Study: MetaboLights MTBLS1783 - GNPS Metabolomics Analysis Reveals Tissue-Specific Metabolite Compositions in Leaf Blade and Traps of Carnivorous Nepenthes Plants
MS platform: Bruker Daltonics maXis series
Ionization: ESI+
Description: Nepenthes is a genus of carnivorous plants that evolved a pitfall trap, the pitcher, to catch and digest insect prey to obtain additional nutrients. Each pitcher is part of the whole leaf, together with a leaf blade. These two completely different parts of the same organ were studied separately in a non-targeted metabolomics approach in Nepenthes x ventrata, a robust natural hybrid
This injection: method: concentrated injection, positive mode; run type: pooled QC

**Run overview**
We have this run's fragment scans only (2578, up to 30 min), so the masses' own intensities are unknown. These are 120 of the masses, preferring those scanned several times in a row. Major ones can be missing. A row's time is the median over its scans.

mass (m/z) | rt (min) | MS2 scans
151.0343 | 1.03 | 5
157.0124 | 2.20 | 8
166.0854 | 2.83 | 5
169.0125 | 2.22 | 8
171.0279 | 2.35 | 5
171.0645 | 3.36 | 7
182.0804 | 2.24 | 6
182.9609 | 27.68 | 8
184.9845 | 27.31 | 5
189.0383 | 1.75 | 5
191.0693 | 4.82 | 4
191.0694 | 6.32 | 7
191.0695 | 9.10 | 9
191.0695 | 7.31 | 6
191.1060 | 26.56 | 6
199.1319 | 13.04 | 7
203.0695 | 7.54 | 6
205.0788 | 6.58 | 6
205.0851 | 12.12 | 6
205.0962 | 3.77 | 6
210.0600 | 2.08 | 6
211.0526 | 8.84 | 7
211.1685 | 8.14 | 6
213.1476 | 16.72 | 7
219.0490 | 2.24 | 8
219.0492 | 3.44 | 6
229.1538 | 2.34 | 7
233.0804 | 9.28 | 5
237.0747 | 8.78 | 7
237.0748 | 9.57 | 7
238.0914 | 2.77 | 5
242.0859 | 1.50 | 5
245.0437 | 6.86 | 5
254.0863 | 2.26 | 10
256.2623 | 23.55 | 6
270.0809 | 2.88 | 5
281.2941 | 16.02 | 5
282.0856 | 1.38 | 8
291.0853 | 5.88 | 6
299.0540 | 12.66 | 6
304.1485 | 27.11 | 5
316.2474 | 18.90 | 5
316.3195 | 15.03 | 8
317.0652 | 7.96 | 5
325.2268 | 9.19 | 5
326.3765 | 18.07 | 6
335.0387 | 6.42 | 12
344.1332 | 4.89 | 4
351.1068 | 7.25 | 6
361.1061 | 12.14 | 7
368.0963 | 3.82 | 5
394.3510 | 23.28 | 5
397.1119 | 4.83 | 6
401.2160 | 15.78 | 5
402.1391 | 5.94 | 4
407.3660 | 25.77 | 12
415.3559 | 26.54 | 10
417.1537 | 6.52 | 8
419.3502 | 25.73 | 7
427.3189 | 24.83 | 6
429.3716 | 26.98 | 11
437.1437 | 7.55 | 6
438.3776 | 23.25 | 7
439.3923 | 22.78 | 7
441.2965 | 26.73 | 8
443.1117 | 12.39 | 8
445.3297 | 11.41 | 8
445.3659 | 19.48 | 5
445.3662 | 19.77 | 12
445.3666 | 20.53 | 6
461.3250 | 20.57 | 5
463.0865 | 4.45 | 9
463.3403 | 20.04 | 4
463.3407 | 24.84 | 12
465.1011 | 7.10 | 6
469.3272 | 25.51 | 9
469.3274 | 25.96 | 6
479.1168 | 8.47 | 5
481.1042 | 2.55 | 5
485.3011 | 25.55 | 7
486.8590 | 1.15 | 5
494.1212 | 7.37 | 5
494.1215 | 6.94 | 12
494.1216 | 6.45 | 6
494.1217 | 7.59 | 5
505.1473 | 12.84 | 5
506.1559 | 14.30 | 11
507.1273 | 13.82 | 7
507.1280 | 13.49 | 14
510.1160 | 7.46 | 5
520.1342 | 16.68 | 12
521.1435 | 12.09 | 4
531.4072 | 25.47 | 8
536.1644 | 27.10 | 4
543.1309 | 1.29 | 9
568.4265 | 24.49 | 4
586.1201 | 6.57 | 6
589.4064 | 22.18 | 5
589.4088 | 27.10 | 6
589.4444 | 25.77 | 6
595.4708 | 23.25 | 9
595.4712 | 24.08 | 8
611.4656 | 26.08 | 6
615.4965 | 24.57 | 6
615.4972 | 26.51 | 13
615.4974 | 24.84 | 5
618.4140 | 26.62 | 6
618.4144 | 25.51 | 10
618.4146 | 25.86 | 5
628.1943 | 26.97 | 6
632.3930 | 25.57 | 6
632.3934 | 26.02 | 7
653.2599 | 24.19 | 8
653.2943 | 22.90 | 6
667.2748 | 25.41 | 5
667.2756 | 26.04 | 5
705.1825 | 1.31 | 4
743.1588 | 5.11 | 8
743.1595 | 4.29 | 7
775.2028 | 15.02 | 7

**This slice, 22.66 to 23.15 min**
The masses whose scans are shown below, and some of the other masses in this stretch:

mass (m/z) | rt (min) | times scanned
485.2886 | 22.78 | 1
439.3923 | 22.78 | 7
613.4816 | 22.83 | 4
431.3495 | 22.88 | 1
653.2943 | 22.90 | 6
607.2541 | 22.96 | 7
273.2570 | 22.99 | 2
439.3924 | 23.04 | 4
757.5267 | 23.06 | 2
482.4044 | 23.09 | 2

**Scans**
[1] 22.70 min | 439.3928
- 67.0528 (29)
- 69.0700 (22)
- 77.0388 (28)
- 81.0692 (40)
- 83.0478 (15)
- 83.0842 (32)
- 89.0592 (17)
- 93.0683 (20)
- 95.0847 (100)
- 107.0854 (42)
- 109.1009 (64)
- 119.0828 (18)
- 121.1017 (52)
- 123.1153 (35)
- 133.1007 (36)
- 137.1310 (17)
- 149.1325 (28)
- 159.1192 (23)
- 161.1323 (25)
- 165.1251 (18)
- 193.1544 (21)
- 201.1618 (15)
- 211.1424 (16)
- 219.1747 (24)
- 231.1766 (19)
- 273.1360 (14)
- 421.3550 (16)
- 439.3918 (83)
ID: Best ion formula, uncertain: C31H51O+.

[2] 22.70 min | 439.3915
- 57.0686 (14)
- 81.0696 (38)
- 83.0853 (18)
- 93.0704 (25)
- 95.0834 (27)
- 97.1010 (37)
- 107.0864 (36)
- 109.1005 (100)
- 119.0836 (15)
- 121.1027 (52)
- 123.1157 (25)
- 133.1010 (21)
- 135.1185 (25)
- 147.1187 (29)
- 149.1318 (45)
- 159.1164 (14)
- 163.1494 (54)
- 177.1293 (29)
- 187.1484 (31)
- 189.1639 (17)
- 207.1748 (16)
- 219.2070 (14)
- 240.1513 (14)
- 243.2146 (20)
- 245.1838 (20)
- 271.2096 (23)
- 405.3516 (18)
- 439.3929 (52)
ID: Ion formula C31H51O+; adduct and structure open.

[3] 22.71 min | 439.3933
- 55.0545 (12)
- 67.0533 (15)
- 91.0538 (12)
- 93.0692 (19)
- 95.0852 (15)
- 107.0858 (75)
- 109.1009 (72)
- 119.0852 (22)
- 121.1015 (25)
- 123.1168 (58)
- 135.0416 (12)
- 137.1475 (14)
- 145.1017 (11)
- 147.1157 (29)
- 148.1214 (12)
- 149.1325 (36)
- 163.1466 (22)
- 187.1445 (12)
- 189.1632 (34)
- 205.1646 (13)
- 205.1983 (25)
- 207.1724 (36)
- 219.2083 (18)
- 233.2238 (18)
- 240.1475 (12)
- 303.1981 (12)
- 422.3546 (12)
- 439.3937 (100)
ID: Best ion formula, uncertain: C31H51O+. A better scan would help confirm this.
Annotated peaks: m/z 55.0545 C4H7+; m/z 67.0533 C5H7+; m/z 91.0538 C7H7+; m/z 93.0692 C7H9+; m/z 95.0852 C7H11+; m/z 107.0858 C8H11+; m/z 109.1009 C8H13+; m/z 119.0852 C9H11+; m/z 121.1015 C9H13+; m/z 123.1168 C9H15+; m/z 145.1017 C11H13+; m/z 147.1157 C11H15+; m/z 149.1325 C11H17+; m/z 189.1632 C14H21+; m/z 439.3937 C31H51O+ precursor

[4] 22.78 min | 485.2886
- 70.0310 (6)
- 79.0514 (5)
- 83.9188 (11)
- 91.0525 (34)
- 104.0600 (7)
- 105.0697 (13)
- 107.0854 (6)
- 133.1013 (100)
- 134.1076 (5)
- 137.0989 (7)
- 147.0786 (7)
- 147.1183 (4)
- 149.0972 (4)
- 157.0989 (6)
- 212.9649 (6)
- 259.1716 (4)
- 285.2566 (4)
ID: [M+H]+ of C29H40O6; best candidate, uncertain: CCCc1ccc(C2OC(C(O)CO)C3OC(c4ccc(CCC)cc4)OC(CCC)C3O2)cc1. A better scan would help confirm this.
Possible structures for C29H40O6 [M+H]+ (probability): CCCc1ccc(C2OC(C(O)CO)C3OC(c4ccc(CCC)cc4)OC(CCC)C3O2)cc1 (69%); other (31%)
Annotated peaks: m/z 105.0697 C8H9+; m/z 107.0854 C8H11+; m/z 133.1013 C10H13+; m/z 285.2566 C21H33+

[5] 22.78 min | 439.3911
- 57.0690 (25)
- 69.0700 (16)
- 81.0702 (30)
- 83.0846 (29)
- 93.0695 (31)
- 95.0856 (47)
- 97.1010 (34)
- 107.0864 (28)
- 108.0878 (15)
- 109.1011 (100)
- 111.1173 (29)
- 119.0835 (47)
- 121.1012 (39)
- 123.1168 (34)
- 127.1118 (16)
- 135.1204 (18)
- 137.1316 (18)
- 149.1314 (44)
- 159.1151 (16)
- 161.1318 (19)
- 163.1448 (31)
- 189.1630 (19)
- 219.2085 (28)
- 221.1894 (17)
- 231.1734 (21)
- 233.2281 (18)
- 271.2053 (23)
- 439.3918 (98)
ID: Best ion formula, uncertain: C31H51O+.
Possible structures for C31H50O [M+H]+ (probability): C=C(C)C(C)C=CC(C)C1CCC2(C)C3CCC4C(C)(C)C(O)CCC45CC35CCC12C (6%); C=C(CCC(C)C1CCC2(C)C3CCC4C(C)(C)C(=O)CCC45CC35CCC12C)C(C)C (3%); C=C(C)CC=CCC(C)C1CCC2(C)C3CCC4C(C)(C)C(O)CCC45CC35CCC12C (3%); other (88%)
Annotated peaks: m/z 57.0690 C4H9+; m/z 69.0700 C5H9+; m/z 81.0702 C6H9+; m/z 83.0846 C6H11+; m/z 93.0695 C7H9+; m/z 95.0856 C7H11+; m/z 97.1010 C7H13+; m/z 109.1011 C8H13+; m/z 111.1173 C8H15+; m/z 121.1012 C9H13+; m/z 123.1168 C9H15+; m/z 127.1118 C8H15O+; m/z 137.1316 C10H17+; m/z 149.1314 C11H17+; m/z 161.1318 C12H17+; m/z 189.1630 C14H21+; m/z 221.1894 C15H25O+; m/z 231.1734 C16H23O+; m/z 271.2053 C19H27O+; m/z 439.3918 C31H51O+ precursor

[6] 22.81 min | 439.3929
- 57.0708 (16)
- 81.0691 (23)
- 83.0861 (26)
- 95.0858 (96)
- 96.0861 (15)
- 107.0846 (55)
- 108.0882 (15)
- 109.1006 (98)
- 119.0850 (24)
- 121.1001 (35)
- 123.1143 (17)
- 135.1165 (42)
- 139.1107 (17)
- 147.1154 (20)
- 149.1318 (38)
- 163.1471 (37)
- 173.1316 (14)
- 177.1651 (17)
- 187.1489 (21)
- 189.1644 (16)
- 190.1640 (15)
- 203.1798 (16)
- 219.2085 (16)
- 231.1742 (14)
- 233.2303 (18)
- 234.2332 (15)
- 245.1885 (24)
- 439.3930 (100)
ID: Best ion formula, uncertain: C31H51O+.
Annotated peaks: m/z 81.0691 C6H9+; m/z 83.0861 C6H11+; m/z 95.0858 C7H11+; m/z 107.0846 C8H11+; m/z 109.1006 C8H13+; m/z 119.0850 C9H11+; m/z 121.1001 C9H13+; m/z 135.1165 C10H15+; m/z 139.1107 C9H15O+; m/z 149.1318 C11H17+; m/z 163.1471 C12H19+; m/z 173.1316 C13H17+; m/z 189.1644 C14H21+; m/z 203.1798 C15H23+; m/z 231.1742 C16H23O+; m/z 245.1885 C17H25O+; m/z 439.3930 C31H51O+ precursor

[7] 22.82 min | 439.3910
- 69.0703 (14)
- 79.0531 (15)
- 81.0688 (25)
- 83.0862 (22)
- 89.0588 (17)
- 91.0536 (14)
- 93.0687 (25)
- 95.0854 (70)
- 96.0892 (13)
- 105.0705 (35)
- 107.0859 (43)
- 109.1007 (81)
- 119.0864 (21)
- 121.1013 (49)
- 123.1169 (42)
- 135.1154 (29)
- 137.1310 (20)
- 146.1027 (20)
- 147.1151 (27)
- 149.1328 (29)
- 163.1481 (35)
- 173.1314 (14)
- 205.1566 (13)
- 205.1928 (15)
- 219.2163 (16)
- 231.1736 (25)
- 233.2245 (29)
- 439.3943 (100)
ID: Ion formula C31H51O+; adduct and structure open. A better scan would help confirm this.
Annotated peaks: m/z 69.0703 C5H9+; m/z 79.0531 C6H7+; m/z 81.0688 C6H9+; m/z 83.0862 C6H11+; m/z 91.0536 C7H7+; m/z 93.0687 C7H9+; m/z 95.0854 C7H11+; m/z 105.0705 C8H9+; m/z 107.0859 C8H11+; m/z 109.1007 C8H13+; m/z 121.1013 C9H13+; m/z 123.1169 C9H15+; m/z 149.1328 C11H17+; m/z 163.1481 C12H19+; m/z 173.1314 C13H17+; m/z 231.1736 C16H23O+; m/z 439.3943 C31H51O+ precursor

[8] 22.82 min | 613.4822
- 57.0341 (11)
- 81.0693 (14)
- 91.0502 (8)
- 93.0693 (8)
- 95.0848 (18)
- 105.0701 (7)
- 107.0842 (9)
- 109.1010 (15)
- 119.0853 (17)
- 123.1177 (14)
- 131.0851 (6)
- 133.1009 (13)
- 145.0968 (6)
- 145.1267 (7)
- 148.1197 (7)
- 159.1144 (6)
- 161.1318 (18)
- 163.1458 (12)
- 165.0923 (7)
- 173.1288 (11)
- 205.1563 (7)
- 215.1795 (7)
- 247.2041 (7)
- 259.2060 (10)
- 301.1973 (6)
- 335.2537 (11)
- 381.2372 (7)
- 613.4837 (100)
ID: Best ion formula, uncertain: C39H65O5+.

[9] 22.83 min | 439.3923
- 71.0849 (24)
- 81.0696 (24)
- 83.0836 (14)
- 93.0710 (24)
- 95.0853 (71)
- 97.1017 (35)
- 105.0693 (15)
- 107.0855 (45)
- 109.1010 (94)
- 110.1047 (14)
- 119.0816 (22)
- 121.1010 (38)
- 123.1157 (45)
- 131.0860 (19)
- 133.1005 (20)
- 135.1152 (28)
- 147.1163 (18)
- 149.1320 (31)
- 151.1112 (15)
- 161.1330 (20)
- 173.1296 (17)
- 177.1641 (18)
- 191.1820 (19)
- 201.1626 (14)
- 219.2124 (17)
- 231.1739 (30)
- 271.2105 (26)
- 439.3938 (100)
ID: Best ion formula, uncertain: C31H51O+.
Annotated peaks: m/z 71.0849 C5H11+; m/z 81.0696 C6H9+; m/z 95.0853 C7H11+; m/z 97.1017 C7H13+; m/z 105.0693 C8H9+; m/z 107.0855 C8H11+; m/z 109.1010 C8H13+; m/z 121.1010 C9H13+; m/z 123.1157 C9H15+; m/z 131.0860 C10H11+; m/z 133.1005 C10H13+; m/z 147.1163 C11H15+; m/z 149.1320 C11H17+; m/z 151.1112 C10H15O+; m/z 161.1330 C12H17+; m/z 177.1641 C13H21+; m/z 201.1626 C15H21+; m/z 231.1739 C16H23O+; m/z 439.3938 C31H51O+ precursor

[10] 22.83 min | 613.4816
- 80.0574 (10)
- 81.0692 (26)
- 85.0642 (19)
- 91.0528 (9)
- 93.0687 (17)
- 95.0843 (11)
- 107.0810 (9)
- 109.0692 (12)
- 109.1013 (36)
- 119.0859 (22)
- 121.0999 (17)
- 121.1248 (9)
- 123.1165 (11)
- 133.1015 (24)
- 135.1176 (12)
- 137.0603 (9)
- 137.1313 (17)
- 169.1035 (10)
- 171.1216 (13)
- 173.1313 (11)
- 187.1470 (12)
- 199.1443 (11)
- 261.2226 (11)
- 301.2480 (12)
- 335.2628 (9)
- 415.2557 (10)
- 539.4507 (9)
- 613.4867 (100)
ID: Low-mass fragments fit 133.1015 C10H13+, 123.1165 C9H15+, 109.1013 C8H13+, 107.0810 C3H11N2O2+, 85.0642 C5H9O+, 81.0692 C6H9+.

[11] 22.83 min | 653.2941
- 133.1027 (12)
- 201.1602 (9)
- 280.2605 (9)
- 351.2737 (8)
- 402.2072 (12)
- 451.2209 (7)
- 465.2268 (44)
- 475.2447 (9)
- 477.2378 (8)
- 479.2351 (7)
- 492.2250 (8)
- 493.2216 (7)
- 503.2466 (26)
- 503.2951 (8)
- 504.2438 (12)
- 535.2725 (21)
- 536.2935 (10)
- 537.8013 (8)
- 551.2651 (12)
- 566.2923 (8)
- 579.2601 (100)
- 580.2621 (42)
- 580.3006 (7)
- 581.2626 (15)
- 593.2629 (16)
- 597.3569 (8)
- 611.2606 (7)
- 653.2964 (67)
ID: Likely formula C37H40N4O7 ([M+H]+, ion C37H41N4O7+). A better scan would help confirm this.
Annotated peaks: m/z 201.1602 C10H21N2O2+; m/z 402.2072 C29H26N2+•; m/z 451.2209 C26H31N2O5+; m/z 477.2378 C28H33N2O5+; m/z 504.2438 C36H30N3+; m/z 535.2725 C35H37NO4+•; m/z 551.2651 C33H35N4O4+; m/z 579.2601 C34H35N4O5+; m/z 593.2629 C36H37N2O6+; m/z 653.2964 C37H41N4O7+ precursor

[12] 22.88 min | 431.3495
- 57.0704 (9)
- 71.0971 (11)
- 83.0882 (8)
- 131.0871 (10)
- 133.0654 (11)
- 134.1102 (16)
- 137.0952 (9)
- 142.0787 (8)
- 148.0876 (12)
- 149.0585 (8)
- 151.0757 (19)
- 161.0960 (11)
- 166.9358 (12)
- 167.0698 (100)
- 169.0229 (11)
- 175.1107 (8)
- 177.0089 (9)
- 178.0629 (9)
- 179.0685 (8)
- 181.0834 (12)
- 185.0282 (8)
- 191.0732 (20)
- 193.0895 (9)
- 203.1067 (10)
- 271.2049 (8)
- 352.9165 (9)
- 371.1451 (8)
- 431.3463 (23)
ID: Best ion formula, uncertain: C28H47O3+. A better scan would help confirm this.
Annotated peaks: m/z 57.0704 C4H9+; m/z 133.0654 C9H9O+; m/z 137.0952 C9H13O+; m/z 148.0876 C10H12O+•; m/z 149.0585 C9H9O2+; m/z 151.0757 C9H11O2+; m/z 161.0960 C11H13O+; m/z 167.0698 C9H11O3+; m/z 175.1107 C12H15O+; m/z 203.1067 C13H15O2+; m/z 271.2049 C19H27O+; m/z 431.3463 C28H47O3+ precursor

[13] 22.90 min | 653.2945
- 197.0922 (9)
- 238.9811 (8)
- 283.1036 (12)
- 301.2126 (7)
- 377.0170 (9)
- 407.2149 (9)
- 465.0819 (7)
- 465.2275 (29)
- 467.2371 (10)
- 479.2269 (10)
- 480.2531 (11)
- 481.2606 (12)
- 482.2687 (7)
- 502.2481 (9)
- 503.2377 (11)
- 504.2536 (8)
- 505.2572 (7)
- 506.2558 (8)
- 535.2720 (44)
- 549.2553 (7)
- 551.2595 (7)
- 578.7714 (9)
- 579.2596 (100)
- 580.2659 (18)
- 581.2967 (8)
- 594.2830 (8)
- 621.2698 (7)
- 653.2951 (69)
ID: Likely formula C37H40N4O7 ([M+H]+, ion C37H41N4O7+).
Possible structures for C37H40N4O7 [M+H]+ (probability): C=Cc1c2[nH]c(c1C)C=C1N=C(C(=C(O)C(=O)OC)C3=NC(=CC4=NC(=C2)C(C)=C4CC)C(C)=C3C(=O)OC)C(CCC(=O)OC)C1C (7%); C=Cc1c(C)c2cc3nc(c4c5nc(cc6[nH]c(cc1[nH]2)c(C)c6CC)C(C)=C5C(=O)OC4(OC)C(=O)OC)C(CCC(=O)OC)C3C (4%); C=Cc1c2[nH]c(c1C)C=C1N=C(C(=C(O)C(=O)O)C3=NC(=CC4=NC(=C2)C(C)=C4CC)C(C)=C3C(=O)OC)C(CCC(=O)OCC)C1C (3%); other (86%)
Annotated peaks: m/z 197.0922 C9H13N2O3+; m/z 283.1036 C11H15N4O5+; m/z 301.2126 C15H29N2O4+; m/z 467.2371 C35H31O+; m/z 479.2269 C26H31N4O5+; m/z 480.2531 C32H34NO3+; m/z 481.2606 C32H35NO3+•; m/z 482.2687 C32H36NO3+; m/z 502.2481 C33H32N3O2+; m/z 504.2536 C34H34NO3+; m/z 535.2720 C35H37NO4+•; m/z 579.2596 C34H35N4O5+; m/z 621.2698 C36H37N4O6+; m/z 653.2951 C37H41N4O7+ precursor

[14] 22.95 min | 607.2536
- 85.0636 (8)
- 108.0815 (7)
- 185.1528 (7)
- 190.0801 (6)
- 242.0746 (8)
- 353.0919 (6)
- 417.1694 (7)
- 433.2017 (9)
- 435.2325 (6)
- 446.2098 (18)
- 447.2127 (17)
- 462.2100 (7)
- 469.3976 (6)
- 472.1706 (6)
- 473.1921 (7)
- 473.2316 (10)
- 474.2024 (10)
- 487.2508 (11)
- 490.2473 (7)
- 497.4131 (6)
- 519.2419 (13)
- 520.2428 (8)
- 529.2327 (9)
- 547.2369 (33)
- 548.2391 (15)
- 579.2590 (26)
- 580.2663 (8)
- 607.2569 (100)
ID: Best ion formula, uncertain: C35H35N4O6+. A better scan would help confirm this.
Annotated peaks: m/z 108.0815 C7H10N+; m/z 185.1528 C11H21O2+; m/z 353.0919 C22H13N2O3+; m/z 433.2017 C28H25N4O+; m/z 435.2325 C31H31O2+; m/z 446.2098 C31H28NO2+; m/z 473.1921 C27H27N3O5+•; m/z 474.2024 C27H28N3O5+; m/z 487.2508 C34H33NO2+•; m/z 490.2473 C32H32N3O2+; m/z 529.2327 C31H33N2O6+; m/z 579.2590 C34H35N4O5+; m/z 607.2569 C35H35N4O6+ precursor

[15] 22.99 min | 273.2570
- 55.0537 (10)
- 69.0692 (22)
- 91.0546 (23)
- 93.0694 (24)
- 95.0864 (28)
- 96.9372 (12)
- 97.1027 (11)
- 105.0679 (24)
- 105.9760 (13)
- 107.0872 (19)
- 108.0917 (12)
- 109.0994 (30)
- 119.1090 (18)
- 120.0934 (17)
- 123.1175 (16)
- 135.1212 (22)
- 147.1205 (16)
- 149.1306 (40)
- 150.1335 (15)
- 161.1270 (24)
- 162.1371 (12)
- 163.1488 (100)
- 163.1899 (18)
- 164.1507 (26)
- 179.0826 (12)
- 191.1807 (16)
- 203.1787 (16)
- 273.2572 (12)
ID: Ion formula C20H33+; adduct and structure open. A better scan would help confirm this. Some main peaks are unassigned, so the spectrum may be mixed.

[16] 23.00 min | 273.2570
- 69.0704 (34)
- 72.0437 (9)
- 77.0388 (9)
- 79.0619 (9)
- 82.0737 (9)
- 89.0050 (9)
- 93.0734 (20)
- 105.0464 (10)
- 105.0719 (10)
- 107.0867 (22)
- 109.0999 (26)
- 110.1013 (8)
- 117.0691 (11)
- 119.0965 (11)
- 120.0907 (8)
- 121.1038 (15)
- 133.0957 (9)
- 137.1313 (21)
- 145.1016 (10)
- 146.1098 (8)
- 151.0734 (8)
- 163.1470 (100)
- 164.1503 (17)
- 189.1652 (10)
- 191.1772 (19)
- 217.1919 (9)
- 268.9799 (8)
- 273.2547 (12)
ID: Ion formula C20H33+; adduct and structure open.
Possible structures (probability): Sandaracopimaradiene, C=CC1(C)C=C2CCC3C(C)(C)CCCC3(C)C2CC1 as [M+H]+ (7%); Sclareol, C=CC(C)(O)CCC1C(C)(O)CCC2C(C)(C)CCCC21C as [M+H-2H2O]+ (4%); other (89%)
Annotated peaks: m/z 69.0704 C5H9+; m/z 77.0388 C6H5+; m/z 117.0691 C9H9+; m/z 137.1313 C10H17+; m/z 145.1016 C11H13+; m/z 163.1470 C12H19+; m/z 273.2547 C20H33+ precursor

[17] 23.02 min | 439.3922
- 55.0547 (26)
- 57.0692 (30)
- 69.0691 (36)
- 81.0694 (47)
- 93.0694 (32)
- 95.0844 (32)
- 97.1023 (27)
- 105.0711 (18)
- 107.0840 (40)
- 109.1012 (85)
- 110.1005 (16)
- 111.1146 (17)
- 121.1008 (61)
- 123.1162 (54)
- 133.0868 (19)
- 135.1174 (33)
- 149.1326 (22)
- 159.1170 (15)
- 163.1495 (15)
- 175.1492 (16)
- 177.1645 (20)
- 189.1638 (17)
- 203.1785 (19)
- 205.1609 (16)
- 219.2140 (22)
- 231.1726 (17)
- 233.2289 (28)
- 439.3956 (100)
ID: Tentative formulas, best first: C31H51O+ 0.75. If C31H51O+: assigned product ions: 203.1785 C15H23+, 189.1638 C14H21+, 159.1170 C12H15+, 149.1326 C11H17+, 135.1174 C10H15+, 123.1162 C9H15+, 121.1008 C9H13+, 109.1012 C8H13+, 95.0844 C7H11+, 93.0694 C7H9+, 81.0694 C6H9+, 69.0691 C5H9+, 57.0692 C4H9+, 55.0547 C4H7+.

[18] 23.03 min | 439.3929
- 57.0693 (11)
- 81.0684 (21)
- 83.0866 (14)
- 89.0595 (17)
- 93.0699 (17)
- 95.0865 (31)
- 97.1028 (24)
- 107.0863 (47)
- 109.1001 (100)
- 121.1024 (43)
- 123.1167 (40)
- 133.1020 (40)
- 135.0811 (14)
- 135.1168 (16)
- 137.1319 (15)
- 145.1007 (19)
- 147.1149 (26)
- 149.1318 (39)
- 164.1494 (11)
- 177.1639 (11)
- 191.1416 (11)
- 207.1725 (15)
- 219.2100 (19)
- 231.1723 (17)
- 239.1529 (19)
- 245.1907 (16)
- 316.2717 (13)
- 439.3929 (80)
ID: Ion formula C31H51O+; adduct and structure open. A better scan would help confirm this.

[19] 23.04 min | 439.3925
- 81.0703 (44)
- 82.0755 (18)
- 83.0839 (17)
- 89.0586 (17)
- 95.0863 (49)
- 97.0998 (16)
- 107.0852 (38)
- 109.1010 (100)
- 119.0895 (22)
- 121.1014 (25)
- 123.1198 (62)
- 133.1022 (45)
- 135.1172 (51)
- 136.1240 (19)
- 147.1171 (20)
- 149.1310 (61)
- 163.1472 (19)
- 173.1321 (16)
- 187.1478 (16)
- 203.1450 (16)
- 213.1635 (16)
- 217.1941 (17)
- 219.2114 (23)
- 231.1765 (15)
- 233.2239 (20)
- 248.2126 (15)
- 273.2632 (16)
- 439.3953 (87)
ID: Low-mass fragments fit 173.1321 C13H17+, 147.1171 C11H15+, 121.1014 C9H13+, 109.1010 C8H13+, 107.0852 C8H11+, 81.0703 C6H9+.

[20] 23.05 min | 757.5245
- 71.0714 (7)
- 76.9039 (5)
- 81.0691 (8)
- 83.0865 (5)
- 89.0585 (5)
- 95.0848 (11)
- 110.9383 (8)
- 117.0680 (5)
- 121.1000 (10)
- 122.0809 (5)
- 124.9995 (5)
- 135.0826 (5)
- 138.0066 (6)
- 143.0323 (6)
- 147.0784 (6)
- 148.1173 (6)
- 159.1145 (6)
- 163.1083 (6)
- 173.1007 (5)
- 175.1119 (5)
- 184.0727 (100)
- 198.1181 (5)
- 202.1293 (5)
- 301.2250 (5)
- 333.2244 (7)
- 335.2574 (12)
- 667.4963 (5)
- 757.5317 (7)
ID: Best ion formula, uncertain: C44H74N2O6P+.
Annotated peaks: m/z 81.0691 C6H9+; m/z 95.0848 C7H11+; m/z 121.1000 C9H13+; m/z 122.0809 C4H12NO3+; m/z 124.9995 C2H6O4P+; m/z 163.1083 C6H15N2O3+; m/z 175.1119 C12H15O+; m/z 184.0727 C5H15NO4P+; m/z 335.2574 C21H35O3+; m/z 667.4963 C41H68N2O3P+; m/z 757.5317 C44H74N2O6P+ precursor

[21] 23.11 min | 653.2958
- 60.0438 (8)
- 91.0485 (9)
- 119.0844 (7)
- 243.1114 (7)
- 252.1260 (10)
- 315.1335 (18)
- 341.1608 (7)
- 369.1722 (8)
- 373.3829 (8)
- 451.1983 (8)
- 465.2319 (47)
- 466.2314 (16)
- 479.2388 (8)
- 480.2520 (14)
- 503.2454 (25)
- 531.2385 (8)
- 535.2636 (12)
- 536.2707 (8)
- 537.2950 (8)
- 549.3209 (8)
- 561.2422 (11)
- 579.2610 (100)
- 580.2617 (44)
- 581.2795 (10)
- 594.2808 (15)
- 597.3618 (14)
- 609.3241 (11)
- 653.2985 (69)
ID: Best ion formula, uncertain: C37H41N4O7+. A better scan would help confirm this.
Annotated peaks: m/z 60.0438 C2H6NO+; m/z 119.0844 C9H11+; m/z 243.1114 C14H15N2O2+; m/z 252.1260 C16H16N2O+•; m/z 315.1335 C17H19N2O4+; m/z 341.1608 C18H21N4O3+; m/z 466.2314 C26H32N3O5+; m/z 480.2520 C32H34NO3+; m/z 503.2454 C34H33NO3+•; m/z 594.2808 C35H38N4O5+•; m/z 653.2985 C37H41N4O7+ precursor

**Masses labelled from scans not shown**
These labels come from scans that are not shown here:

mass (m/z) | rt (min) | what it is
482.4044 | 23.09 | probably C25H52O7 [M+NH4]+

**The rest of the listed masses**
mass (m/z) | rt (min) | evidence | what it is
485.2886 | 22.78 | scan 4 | tentatively CCCc1ccc(C2OC(C(O)CO)C3OC(c4ccc(CCC)cc4)OC(CCC)C3O2)cc1, C29H40O6 [M+H]+
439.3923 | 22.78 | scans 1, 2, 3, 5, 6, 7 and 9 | tentatively C31H51O+
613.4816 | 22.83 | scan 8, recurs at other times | tentatively C39H65O5+ (perhaps background, or a peak's tail)
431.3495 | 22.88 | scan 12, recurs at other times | tentatively C28H47O3+ (perhaps background, or a peak's tail)
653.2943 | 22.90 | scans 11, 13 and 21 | probably C37H40N4O7 [M+H]+
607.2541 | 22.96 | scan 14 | tentatively C35H35N4O6+
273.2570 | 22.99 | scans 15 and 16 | probably C20H33+ (the spectrum may be mixed)
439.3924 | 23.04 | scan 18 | probably C31H51O+
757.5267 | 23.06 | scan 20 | tentatively C44H74N2O6P+